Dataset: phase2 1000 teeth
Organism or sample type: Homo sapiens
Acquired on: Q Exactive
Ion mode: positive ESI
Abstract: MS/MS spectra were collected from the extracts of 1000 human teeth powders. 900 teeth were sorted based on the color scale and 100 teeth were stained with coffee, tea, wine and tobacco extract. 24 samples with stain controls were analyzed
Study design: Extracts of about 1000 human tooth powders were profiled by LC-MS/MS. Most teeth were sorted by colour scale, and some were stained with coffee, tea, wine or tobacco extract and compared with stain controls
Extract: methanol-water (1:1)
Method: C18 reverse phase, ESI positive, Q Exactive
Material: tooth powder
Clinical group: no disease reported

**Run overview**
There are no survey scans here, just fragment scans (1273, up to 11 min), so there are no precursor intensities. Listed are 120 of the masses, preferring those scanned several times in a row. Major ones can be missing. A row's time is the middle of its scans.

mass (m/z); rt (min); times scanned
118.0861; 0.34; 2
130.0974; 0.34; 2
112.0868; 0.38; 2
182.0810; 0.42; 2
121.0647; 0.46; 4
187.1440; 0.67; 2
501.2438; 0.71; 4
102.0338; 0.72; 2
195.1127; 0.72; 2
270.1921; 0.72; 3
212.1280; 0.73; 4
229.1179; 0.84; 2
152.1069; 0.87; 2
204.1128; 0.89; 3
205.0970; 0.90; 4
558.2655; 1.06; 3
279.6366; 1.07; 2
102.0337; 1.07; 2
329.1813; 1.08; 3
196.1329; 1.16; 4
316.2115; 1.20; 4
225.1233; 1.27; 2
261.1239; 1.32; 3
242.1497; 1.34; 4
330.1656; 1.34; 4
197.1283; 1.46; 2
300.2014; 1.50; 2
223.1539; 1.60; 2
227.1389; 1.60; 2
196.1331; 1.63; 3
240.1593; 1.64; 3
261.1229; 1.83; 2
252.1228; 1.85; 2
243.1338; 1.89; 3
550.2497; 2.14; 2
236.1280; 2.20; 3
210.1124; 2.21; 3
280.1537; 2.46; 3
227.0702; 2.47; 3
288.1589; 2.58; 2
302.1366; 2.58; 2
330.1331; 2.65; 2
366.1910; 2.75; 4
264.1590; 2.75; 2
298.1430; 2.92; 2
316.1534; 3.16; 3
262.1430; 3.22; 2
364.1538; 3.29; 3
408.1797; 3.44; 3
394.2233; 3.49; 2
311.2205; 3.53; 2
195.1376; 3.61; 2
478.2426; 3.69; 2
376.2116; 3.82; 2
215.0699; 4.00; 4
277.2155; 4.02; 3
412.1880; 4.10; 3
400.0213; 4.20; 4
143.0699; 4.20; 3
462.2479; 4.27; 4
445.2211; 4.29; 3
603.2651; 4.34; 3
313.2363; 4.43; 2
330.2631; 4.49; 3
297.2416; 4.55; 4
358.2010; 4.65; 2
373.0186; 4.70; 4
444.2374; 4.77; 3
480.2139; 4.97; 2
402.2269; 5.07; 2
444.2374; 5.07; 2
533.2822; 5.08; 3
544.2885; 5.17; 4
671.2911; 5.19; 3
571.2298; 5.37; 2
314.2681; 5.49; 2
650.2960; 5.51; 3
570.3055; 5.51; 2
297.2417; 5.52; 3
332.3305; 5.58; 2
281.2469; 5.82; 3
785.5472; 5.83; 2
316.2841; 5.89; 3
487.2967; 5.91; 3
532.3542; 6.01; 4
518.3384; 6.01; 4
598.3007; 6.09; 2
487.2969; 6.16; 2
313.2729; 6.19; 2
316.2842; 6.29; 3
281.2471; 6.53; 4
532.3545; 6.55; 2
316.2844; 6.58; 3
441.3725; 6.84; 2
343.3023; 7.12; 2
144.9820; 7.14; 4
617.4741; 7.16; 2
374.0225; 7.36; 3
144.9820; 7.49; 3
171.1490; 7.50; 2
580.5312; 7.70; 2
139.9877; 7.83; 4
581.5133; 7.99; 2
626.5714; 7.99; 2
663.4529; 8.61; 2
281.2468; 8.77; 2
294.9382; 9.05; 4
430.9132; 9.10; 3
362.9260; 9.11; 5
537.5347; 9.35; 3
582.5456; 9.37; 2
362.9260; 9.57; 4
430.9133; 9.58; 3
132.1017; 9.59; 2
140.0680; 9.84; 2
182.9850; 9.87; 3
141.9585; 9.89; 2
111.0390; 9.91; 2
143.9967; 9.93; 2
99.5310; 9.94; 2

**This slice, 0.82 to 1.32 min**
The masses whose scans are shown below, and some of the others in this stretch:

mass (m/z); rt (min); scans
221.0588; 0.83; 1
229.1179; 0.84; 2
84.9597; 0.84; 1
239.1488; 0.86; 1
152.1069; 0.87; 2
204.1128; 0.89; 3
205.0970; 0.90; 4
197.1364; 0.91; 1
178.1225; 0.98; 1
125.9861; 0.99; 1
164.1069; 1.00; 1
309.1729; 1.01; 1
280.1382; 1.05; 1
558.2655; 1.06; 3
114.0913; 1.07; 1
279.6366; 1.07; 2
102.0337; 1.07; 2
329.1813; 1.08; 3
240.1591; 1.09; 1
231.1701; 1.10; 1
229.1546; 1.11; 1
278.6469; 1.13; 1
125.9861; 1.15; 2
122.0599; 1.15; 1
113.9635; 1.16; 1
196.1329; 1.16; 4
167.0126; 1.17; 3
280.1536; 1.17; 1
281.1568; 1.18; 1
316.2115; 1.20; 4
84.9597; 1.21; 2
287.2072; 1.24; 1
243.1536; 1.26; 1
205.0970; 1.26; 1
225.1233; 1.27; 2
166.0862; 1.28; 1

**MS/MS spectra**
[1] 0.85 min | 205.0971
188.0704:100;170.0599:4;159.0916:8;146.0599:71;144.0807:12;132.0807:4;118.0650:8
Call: Neutral formula C11H12N2O2 ([M+H]+); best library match Tryptophan, SMILES C(c1c[nH]c2ccccc12)C(N)C(=O)O. Could also be O=C(O)CNCc1c[nH]c2ccccc12. (Organoheterocyclic compounds / Indoles and derivatives).
Annotated peaks:
118.0650 = C8H8N+
132.0807 = C9H10N+
144.0807 = C10H10N+
146.0599 = C9H8NO+
159.0916 = C10H11N2+
170.0599 = C11H8NO+
188.0704 = C11H10NO2+

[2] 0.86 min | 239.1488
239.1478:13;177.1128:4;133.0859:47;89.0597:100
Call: [M+H]+ of C10H22O6, probably pentaethylene glycol, OCCOCCOCCOCCOCCO. Estimated probability 0.90. Likely class: Organooxygen compounds.
Ranked candidates for C10H22O6 [M+H]+:
pentaethylene glycol, OCCOCCOCCOCCOCCO: 0.90
other: 0.10
Annotated peaks:
89.0597 = C4H9O2+ (*CCOCCO)
133.0859 = C6H13O3+ (*CCOCCOCCO)
177.1128 = C8H17O4+ (*CCOCCOCCOCCO)
239.1478 = C10H23O6+ (precursor)

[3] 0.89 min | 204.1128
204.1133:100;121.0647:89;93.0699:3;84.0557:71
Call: Ion C11H14N3O+, likely [M+H]+ of C11H13N3O; structure open. Estimated probability 0.78.
Annotated peaks:
84.0557 = C3H6N3+
121.0647 = C8H9O+
204.1133 = C11H14N3O+ (precursor)

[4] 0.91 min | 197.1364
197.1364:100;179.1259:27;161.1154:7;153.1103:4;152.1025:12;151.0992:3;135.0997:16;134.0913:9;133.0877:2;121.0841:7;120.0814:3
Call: Ion formula C11H18NO2+; adduct and structure open. The selected precursor is its M+1 isotope peak.

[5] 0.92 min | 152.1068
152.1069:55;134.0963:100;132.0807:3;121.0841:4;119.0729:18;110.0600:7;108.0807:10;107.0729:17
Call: Ion C9H14NO+, likely [M+H]+ of C9H13NO; structure open. Estimated probability 0.99.
Annotated peaks:
107.0729 = C7H9N+•
108.0807 = C7H10N+
110.0600 = C6H8NO+
119.0729 = C8H9N+•
134.0963 = C9H12N+
152.1069 = C9H14NO+ (precursor)

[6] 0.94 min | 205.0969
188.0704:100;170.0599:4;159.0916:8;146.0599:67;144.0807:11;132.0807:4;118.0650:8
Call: [M+H]+, C11H12N2O2, NC(Cc1c[nH]c2ccccc12)C(=O)O, Tryptophan [level 2] Ambiguous: O=C(O)CNCc1c[nH]c2ccccc12 fits too. Compound class: Organoheterocyclic compounds > Indoles and derivatives.
Annotated peaks:
118.0650 = C8H8N+
132.0807 = C9H10N+
144.0807 = C10H10N+
146.0599 = C9H8NO+
159.0916 = C10H11N2+
170.0599 = C11H8NO+
188.0704 = C11H10NO2+

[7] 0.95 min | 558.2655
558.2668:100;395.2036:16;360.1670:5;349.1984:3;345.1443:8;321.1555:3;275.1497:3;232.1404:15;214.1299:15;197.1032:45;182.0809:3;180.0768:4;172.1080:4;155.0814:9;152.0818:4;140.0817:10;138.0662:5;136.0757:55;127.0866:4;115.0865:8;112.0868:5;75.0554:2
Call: Ion C26H36N7O7+, likely [M+H]+ of C26H35N7O7; structure open. Estimated probability 1.00. Likely class: Polypeptides.
Ranked candidates for C26H35N7O7 [M+H]+:
N=C(N)NCCCC(NC(=O)CN)C(=O)NC(Cc1ccc(O)cc1)C(=O)NC(Cc1ccc(O)cc1)C(=O)O (in silico): 0.13
other: 0.87
Annotated peaks:
75.0554 = C2H7N2O+
112.0868 = C5H10N3+
115.0865 = C5H11N2O+
127.0866 = C6H11N2O+
136.0757 = C8H10NO+
138.0662 = C6H8N3O+
140.0817 = C6H10N3O+
152.0818 = C7H10N3O+
155.0814 = C7H11N2O2+
172.1080 = C7H14N3O2+
180.0768 = C8H10N3O2+
182.0809 = C9H12NO3+
197.1032 = C8H13N4O2+
214.1299 = C8H16N5O2+
232.1404 = C8H18N5O3+
321.1555 = C15H21N4O4+
345.1443 = C18H21N2O5+
360.1670 = C17H22N5O4+
395.2036 = C17H27N6O5+
558.2668 = C26H36N7O7+ (precursor)

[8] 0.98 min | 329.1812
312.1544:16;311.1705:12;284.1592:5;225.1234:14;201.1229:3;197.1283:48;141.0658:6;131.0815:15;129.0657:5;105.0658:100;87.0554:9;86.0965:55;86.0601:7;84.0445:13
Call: Ion C14H25N4O5+, likely [M+H]+ of C14H24N4O5; structure open. Estimated probability 0.93.
Ranked candidates for C14H24N4O5 [M+H]+:
CC(C)CC(NC(=O)C1CCC(=O)N1)C(=O)NC(CO)C(N)=O (in silico): 0.19
other: 0.81
Annotated peaks:
84.0445 = C4H6NO+
86.0601 = C4H8NO+
86.0965 = C5H12N+
87.0554 = C3H7N2O+
105.0658 = C3H9N2O2+
129.0657 = C5H9N2O2+
131.0815 = C5H11N2O2+
141.0658 = C6H9N2O2+
197.1283 = C10H17N2O2+
225.1234 = C11H17N2O3+
284.1592 = C13H22N3O4+
311.1705 = C14H23N4O4+
312.1544 = C14H22N3O5+

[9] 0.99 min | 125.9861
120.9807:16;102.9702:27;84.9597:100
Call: Reads as calcium adduct ion (CaC3H4NO2+). Estimated probability 0.65.

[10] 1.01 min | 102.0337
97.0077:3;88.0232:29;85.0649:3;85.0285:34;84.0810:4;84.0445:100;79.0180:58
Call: No confident formula. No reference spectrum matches.

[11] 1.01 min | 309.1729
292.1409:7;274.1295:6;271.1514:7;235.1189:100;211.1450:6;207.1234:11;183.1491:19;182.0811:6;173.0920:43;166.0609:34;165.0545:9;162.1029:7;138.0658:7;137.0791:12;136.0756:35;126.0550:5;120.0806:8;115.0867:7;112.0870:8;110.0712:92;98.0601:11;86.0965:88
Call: Small ions: 138.0658 C6H8N3O+, 136.0756 C8H10NO+, 120.0806 C8H10N+, 115.0867 C5H11N2O+, 110.0712 C5H8N3+, 98.0601 C5H8NO+, 86.0965 C5H12N+. Possible markers: 136.0756 (tyrosine immonium), 110.0712 (histidine immonium), 86.0965 (leucine or isoleucine immonium). No confident formula. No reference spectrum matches.

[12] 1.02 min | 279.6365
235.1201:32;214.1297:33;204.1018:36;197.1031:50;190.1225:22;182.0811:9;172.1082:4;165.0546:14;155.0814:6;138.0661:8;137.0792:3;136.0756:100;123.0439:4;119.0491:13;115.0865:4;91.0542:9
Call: No confident formula. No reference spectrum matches.

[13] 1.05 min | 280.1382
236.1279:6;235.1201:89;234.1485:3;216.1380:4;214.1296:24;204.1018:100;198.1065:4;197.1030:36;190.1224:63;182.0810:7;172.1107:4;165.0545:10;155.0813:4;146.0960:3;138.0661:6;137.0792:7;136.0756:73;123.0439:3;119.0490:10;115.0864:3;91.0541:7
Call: Tentative composition C11H22NO7+. Another ion of the same compound would help confirm this.

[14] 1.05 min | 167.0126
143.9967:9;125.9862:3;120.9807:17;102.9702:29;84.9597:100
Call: Likely inorganic or metal-containing ion. Estimated probability 0.80.

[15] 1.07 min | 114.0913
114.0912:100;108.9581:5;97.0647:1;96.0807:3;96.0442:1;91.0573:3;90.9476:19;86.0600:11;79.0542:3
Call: Ion formula C6H12NO+; adduct and structure open.

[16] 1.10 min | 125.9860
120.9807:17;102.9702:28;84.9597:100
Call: Reads as calcium adduct ion (CaC3H4NO2+). Estimated probability 0.65.

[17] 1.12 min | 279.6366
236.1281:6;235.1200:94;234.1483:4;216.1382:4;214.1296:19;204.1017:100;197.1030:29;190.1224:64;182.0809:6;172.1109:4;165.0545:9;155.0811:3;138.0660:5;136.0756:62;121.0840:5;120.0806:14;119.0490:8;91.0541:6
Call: No confident formula. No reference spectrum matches.

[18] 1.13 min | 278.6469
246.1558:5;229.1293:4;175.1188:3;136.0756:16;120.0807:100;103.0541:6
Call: No confident formula. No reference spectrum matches.

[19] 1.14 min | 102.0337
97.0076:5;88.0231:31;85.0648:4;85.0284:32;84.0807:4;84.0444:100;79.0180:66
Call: No confident formula. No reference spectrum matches.

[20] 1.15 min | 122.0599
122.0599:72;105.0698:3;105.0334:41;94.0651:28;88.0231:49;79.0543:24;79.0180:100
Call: [M+H]+ of C7H7NO; best candidate, uncertain: Benzamide, NC(=O)c1ccccc1. Estimated probability 0.51.
Ranked candidates for C7H7NO [M+H]+:
Benzamide, NC(=O)c1ccccc1: 0.51
4-azatricyclo[3.3.0.02,8]oct-6-en-3-one, O=C1NC2C=CC3C1C23: 0.06
2-methylidene-6-azabicyclo[3.2.0]hept-3-en-7-one, C=C1C=CC2NC(=O)C12 (in silico): 0.04
other: 0.39
Annotated peaks:
79.0180 = C5H3O+
79.0543 = C6H7+
94.0651 = C6H8N+
105.0334 = C7H5O+
122.0599 = C7H8NO+ (precursor)

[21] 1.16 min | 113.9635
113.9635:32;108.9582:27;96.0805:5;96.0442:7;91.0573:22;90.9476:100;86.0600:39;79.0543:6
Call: No confident formula. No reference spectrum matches.

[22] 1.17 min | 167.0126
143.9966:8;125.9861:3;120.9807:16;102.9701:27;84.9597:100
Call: Likely inorganic or metal-containing ion. Estimated probability 0.80.

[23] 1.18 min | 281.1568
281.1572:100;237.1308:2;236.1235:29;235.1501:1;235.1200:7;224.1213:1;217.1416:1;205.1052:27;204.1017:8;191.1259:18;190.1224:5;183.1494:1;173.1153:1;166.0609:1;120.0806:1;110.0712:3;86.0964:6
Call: Tentative composition C15H22NO4+. The selected precursor is its M+1 isotope peak.

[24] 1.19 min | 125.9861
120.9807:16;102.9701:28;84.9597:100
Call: Reads as calcium adduct ion (CaC3H4NO2+). Estimated probability 0.65.

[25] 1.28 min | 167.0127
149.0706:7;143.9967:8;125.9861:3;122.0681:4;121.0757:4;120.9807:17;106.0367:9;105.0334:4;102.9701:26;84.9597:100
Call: Likely inorganic or metal-containing ion. Estimated probability 0.80.

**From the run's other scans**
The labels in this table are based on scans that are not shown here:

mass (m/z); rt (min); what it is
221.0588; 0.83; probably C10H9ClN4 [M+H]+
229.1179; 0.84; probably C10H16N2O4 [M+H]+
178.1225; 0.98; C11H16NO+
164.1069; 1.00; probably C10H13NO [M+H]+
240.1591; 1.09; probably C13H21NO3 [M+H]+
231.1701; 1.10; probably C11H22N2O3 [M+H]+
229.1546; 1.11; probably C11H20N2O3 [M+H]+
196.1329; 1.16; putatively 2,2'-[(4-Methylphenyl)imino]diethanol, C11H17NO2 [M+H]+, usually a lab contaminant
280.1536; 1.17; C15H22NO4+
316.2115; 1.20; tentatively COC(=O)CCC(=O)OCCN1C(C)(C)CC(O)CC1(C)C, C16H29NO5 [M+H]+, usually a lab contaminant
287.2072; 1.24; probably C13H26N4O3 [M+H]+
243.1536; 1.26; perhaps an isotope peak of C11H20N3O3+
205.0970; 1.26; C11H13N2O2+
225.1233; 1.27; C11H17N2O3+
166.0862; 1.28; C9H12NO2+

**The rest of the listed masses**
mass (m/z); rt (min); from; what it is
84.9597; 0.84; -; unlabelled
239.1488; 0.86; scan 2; likely pentaethylene glycol, C10H22O6 [M+H]+, usually a lab contaminant
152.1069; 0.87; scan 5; probably C9H13NO [M+H]+
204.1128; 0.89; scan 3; probably C11H13N3O [M+H]+
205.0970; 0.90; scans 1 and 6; putatively Tryptophan or an isomer, C11H12N2O2 [M+H]+
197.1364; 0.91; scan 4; perhaps an isotope peak of C11H18NO2+
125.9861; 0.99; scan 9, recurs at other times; probably a calcium adduct ion (perhaps background, or a peak's tail)
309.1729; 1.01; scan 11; unlabelled
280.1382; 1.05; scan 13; tentatively C11H22NO7+
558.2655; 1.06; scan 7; probably C26H35N7O7 [M+H]+
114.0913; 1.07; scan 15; probably C6H12NO+
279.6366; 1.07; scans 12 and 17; unlabelled
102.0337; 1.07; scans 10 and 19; unlabelled
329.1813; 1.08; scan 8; probably C14H24N4O5 [M+H]+
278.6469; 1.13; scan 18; unlabelled
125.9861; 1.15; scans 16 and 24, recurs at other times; probably a calcium adduct ion (perhaps background, or a peak's tail)
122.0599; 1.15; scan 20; tentatively Benzamide, C7H7NO [M+H]+
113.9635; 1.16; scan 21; unlabelled
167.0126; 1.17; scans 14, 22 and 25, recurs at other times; probably an inorganic or metal-containing ion (perhaps background, or a peak's tail)
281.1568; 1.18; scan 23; perhaps an isotope peak of C15H22NO4+
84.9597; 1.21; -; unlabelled